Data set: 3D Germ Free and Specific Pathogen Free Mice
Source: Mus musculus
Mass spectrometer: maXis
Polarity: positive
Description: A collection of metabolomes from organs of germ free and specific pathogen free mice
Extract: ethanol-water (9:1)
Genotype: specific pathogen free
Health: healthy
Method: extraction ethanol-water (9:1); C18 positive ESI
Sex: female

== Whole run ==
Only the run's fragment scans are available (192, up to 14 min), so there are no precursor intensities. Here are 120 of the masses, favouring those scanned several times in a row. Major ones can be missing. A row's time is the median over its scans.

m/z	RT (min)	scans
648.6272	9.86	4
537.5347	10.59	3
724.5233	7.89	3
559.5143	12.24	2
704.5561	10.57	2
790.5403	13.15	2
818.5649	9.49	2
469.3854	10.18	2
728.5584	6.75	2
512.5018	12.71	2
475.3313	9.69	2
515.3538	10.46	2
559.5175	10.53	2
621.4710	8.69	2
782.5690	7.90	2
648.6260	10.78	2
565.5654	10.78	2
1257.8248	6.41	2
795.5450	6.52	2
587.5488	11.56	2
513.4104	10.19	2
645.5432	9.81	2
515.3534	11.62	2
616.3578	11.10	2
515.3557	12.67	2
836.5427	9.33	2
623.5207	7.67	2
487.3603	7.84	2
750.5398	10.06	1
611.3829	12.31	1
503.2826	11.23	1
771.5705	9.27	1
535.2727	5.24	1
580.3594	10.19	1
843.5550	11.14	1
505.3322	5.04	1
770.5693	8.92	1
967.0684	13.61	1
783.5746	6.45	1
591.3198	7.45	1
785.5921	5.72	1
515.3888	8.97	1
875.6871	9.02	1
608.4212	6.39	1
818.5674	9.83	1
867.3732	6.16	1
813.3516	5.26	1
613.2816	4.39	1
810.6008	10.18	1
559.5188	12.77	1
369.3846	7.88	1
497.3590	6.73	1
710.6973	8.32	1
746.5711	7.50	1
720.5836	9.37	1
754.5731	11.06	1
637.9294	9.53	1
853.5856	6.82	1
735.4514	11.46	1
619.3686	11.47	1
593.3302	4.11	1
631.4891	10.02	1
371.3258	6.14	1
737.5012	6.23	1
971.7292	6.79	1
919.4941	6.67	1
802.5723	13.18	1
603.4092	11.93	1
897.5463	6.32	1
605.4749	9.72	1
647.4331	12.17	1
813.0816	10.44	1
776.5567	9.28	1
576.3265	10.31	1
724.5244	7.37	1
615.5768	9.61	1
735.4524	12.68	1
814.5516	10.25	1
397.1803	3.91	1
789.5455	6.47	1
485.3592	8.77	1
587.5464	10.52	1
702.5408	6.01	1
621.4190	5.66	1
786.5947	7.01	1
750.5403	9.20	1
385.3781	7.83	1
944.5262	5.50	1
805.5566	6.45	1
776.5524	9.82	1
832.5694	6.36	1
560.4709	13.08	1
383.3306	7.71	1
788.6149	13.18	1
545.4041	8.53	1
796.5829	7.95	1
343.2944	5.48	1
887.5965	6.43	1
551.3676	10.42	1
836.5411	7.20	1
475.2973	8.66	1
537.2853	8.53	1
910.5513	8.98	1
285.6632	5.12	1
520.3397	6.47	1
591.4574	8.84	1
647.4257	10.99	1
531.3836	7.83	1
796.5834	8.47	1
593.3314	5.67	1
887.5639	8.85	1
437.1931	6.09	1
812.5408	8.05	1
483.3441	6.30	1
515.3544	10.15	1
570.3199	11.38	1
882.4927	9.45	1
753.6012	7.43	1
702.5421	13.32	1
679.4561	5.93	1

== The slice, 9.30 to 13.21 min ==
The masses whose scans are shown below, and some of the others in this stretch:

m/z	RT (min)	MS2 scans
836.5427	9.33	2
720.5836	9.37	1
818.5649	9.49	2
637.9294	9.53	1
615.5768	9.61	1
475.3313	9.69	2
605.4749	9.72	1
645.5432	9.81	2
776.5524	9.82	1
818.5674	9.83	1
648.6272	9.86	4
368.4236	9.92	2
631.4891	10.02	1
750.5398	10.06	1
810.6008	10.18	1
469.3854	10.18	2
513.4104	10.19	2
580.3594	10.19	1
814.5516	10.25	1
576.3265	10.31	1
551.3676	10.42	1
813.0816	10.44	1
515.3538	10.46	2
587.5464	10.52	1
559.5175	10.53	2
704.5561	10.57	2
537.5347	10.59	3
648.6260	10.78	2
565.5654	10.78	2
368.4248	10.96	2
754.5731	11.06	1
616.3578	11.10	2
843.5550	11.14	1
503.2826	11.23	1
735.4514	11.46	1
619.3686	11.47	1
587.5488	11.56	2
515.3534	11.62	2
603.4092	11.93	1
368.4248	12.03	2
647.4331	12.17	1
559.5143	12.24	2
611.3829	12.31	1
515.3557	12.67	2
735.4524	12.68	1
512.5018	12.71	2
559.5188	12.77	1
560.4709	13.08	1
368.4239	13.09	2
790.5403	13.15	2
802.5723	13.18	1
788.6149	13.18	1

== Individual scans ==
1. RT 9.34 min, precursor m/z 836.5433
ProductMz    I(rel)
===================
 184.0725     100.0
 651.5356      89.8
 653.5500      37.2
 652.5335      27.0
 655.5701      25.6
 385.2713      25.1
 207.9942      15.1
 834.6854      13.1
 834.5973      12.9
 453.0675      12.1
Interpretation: PS 40:6, C46H78NO10P, [M+H]+; phosphatidylserine by its class-specific fragments.
Peaks:
  m/z 653.5500 C43H73O4+

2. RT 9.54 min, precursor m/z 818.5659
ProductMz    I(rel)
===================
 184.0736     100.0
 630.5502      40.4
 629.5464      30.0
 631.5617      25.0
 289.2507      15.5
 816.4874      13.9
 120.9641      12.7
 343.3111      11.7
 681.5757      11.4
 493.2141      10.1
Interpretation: Tentative composition C47H81NO8P+. (p = 0.75).
Peaks:
  m/z 629.5464 C41H73O4+
  m/z 184.0736 C5H15NO4P+

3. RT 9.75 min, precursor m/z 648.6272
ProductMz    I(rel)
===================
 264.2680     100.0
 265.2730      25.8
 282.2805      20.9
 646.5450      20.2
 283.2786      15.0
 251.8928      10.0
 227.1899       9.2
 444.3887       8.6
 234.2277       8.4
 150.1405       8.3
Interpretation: Level 3: Cer 18:1;O2/24:1 | C42H81NO3 | [M+H]+.
Peaks:
  m/z 282.2805 C18H36NO+
  m/z 264.2680 C18H34N+

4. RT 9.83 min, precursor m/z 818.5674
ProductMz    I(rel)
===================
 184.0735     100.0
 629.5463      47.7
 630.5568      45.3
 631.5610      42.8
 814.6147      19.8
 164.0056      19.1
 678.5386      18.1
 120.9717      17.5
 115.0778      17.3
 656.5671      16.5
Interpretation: Tentative composition C47H81NO8P+.

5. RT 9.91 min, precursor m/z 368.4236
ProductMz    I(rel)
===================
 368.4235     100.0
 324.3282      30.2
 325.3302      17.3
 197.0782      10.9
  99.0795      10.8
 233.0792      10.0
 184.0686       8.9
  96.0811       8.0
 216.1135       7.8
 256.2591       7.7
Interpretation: Tentative composition C25H54N+. This scan alone may not settle the call.

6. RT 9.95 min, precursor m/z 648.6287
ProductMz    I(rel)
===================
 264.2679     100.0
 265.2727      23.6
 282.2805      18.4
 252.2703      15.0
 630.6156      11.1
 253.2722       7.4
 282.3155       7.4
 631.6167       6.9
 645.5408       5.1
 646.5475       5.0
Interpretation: Lipid: Cer 18:1;O2/24:1 (C42H81NO3, [M+H]+). Double-bond positions are not determined.
Peaks:
  m/z 630.6156 C42H80NO2+ (H2O lost)
  m/z 282.3155 C19H40N+
  m/z 282.2805 C18H36NO+
  m/z 264.2679 C18H34N+

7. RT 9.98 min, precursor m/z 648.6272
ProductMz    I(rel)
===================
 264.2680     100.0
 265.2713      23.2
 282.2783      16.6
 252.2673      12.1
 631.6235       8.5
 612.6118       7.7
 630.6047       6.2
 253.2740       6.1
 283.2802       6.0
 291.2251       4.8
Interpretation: Level 3: Cer 18:1;O2/24:1 | C42H81NO3 | [M+H]+.
Peaks:
  m/z 282.2783 C18H36NO+
  m/z 264.2680 C18H34N+
  m/z 252.2673 C17H34N+

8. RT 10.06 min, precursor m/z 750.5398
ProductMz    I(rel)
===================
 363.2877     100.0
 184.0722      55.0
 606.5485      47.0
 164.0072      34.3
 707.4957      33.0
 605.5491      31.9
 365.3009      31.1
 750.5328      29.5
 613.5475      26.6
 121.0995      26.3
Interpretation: Tentative composition C41H78NNaO7P+. (p = 0.58). Likely class: Glycerophospholipids.
Peaks:
  m/z 750.5328 C41H78NNaO7P+ (precursor)
  m/z 707.4957 C39H73NaO7P+ (C2H5N lost)
  m/z 365.3009 C21H42NaO3+
  m/z 164.0072 C6H5NaO4+•

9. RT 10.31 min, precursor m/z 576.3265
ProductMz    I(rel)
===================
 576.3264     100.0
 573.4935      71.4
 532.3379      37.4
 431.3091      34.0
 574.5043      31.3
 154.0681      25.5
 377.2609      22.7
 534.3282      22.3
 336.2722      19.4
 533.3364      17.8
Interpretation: Neutral losses: CO2 to 532.3379.

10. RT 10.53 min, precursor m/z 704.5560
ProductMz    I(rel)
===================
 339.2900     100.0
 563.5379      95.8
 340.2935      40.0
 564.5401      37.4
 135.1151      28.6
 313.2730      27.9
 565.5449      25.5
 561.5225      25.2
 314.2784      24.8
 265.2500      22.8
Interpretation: Tentative composition C39H79NO7P+.

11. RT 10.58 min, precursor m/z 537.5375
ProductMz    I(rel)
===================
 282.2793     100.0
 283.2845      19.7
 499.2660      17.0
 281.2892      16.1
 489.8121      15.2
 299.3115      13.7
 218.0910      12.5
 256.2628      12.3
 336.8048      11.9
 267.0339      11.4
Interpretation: Tentative composition C34H69N2O2+. This scan alone may not settle the call. Much of the strong signal is not assigned to this ion.

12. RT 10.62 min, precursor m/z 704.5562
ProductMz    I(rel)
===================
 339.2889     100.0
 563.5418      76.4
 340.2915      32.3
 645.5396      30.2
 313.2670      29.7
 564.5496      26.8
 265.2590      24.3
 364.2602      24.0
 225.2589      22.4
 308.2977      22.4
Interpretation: Ion C39H79NO7P+, likely [M+H]+ of C39H78NO7P; structure open.

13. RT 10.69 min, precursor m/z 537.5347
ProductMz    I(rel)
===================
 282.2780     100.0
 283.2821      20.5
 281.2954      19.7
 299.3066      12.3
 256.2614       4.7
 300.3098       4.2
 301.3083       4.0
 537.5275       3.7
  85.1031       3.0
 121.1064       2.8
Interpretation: Tentative composition C34H69N2O2+. This scan alone may not settle the call. (p = 0.79).
Peaks:
  m/z 299.3066 C18H39N2O+
  m/z 282.2780 C18H36NO+
  m/z 281.2954 C18H37N2+
Possible structures for C34H68N2O2 [M+H]+ (probability):
  N-[2-(hexadecanoylamino)ethyl]hexadecanamide, CCCCCCCCCCCCCCCC(=O)NCCNC(=O)CCCCCCCCCCCCCCC: 0.28
  2-hexyl-N-[2-(2-hexyldecanoylamino)ethyl]decanamide, CCCCCCCCC(CCCCCC)C(=O)NCCNC(=O)C(CCCCCC)CCCCCCCC: 0.04
  not listed: 0.68

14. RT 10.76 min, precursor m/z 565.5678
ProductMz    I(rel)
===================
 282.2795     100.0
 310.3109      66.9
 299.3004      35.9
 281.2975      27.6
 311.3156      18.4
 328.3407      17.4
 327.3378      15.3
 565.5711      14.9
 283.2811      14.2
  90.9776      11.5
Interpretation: Tentative composition C36H73N2O2+. (p = 0.58).
Peaks:
  m/z 565.5711 C36H73N2O2+ (precursor)
  m/z 327.3378 C20H43N2O+
  m/z 310.3109 C20H40NO+
  m/z 282.2795 C18H36NO+
Possible structures for C36H72N2O2 [M+H]+ (probability):
  N-[2-(hexadecanoylamino)ethyl]octadecanamide, CCCCCCCCCCCCCCCCCC(=O)NCCNC(=O)CCCCCCCCCCCCCCC: 0.20
  N-[4-(hexadecanoylamino)butyl]hexadecanamide, CCCCCCCCCCCCCCCC(=O)NCCCCNC(=O)CCCCCCCCCCCCCCC: 0.04
  not listed: 0.76

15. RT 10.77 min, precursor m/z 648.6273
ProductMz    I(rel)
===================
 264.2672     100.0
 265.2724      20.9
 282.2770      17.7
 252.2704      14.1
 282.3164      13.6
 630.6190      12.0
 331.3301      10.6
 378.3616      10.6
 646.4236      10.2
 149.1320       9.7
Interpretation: [M+H]+ of Cer 18:1;O2/24:1, C42H81NO3 (rule-based lipid annotation).
Peaks:
  m/z 630.6190 C42H80NO2+ (H2O lost)
  m/z 282.3164 C19H40N+
  m/z 264.2672 C18H34N+
  m/z 149.1320 C11H17+

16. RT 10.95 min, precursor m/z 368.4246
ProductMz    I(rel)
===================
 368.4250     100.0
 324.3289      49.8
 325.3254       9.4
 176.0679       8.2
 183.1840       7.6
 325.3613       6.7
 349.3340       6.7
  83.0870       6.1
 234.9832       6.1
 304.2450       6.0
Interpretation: Tentative composition C25H54N+. This scan alone may not settle the call.

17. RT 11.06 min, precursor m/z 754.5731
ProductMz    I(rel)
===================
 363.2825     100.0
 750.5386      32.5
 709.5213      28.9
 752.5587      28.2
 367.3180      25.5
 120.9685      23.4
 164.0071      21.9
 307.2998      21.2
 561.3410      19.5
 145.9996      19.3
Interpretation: Tentative composition C43H81NO7P+.

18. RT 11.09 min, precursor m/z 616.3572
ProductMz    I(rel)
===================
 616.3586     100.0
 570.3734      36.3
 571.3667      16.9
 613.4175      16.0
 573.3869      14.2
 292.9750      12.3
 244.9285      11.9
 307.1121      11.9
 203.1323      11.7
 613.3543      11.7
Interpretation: Unassigned.

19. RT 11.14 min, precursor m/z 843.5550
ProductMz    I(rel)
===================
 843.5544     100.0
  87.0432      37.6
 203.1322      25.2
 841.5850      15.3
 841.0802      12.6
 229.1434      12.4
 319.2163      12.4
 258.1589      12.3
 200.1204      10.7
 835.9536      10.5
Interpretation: Small ions: 87.0432 C4H7O2+.

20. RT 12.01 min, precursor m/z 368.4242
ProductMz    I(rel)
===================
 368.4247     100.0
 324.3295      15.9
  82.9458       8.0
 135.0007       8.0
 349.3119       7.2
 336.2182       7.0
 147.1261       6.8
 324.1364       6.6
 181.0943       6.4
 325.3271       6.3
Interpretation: Tentative composition C25H54N+. This scan alone may not settle the call.

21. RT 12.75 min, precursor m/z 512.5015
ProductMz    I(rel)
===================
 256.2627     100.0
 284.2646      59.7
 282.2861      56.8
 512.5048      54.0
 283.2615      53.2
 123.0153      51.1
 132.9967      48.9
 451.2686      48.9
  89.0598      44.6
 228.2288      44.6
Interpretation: Tentative composition C32H66NO3+. Much of the strong signal is not assigned to this ion.

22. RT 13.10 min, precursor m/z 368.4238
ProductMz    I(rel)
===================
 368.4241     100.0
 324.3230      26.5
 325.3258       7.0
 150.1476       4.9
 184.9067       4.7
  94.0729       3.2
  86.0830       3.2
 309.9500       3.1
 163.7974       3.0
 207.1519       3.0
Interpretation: Tentative composition C25H54N+. This scan alone may not settle the call.

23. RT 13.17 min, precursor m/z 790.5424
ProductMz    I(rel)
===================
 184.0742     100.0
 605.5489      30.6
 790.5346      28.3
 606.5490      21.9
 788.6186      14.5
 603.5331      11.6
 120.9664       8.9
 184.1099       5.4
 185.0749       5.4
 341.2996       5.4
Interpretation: Ion C45H77NO8P+, likely [M+H]+ of C45H76NO8P; structure open. This scan alone may not settle the call. (p = 0.72).
Peaks:
  m/z 790.5346 C45H77NO8P+ (precursor)
  m/z 605.5489 C39H73O4+
  m/z 603.5331 C39H71O4+
  m/z 184.1099 C6H19NO3P+
  m/z 184.0742 C5H15NO4P+

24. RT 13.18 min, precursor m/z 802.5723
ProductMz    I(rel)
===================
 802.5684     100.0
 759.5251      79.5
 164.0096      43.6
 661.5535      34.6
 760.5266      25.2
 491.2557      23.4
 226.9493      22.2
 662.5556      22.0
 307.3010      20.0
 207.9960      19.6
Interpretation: Neutral losses: C2H8NO4P to 661.5535.

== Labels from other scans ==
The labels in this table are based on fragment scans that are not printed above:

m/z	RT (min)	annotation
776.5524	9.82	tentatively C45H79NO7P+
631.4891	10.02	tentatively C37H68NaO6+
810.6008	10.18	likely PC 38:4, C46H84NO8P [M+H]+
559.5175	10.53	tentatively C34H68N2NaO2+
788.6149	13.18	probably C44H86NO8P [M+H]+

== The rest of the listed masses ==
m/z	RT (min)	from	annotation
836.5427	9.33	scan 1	PS 40:6, C46H78NO10P [M+H]+
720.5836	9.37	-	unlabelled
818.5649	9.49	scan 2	tentatively C47H81NO8P+
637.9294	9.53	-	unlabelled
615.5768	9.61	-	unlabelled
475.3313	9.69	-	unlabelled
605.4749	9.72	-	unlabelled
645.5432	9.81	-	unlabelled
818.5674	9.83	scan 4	tentatively C47H81NO8P+
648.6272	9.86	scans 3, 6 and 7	Cer 18:1;O2/24:1, C42H81NO3 [M+H]+
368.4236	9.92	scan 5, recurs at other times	tentatively C25H54N+ (perhaps background, or a peak's tail)
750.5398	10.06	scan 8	tentatively C41H78NNaO7P+
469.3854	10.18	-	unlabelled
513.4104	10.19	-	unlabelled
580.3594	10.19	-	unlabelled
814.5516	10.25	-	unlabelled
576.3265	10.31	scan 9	unlabelled
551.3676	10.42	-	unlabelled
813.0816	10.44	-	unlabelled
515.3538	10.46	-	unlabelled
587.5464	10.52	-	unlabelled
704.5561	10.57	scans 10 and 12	probably C39H78NO7P [M+H]+
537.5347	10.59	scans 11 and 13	tentatively C34H69N2O2+ (the spectrum may be mixed)
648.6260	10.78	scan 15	Cer 18:1;O2/24:1, C42H81NO3 [M+H]+
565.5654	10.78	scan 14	tentatively C36H73N2O2+
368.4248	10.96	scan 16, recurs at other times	tentatively C25H54N+ (perhaps background, or a peak's tail)
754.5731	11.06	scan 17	tentatively C43H81NO7P+
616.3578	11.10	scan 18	unlabelled
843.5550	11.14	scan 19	unlabelled
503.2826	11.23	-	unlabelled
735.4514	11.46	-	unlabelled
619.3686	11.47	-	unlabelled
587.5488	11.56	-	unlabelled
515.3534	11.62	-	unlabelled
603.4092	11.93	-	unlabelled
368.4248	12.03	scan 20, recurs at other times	tentatively C25H54N+ (perhaps background, or a peak's tail)
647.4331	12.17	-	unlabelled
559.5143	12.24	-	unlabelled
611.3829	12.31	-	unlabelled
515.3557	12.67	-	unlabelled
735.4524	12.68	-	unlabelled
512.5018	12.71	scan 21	tentatively C32H66NO3+ (the spectrum may be mixed)
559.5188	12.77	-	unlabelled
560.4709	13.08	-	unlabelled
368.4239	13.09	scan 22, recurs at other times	tentatively C25H54N+ (perhaps background, or a peak's tail)
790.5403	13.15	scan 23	probably C45H76NO8P [M+H]+
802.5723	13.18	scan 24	unlabelled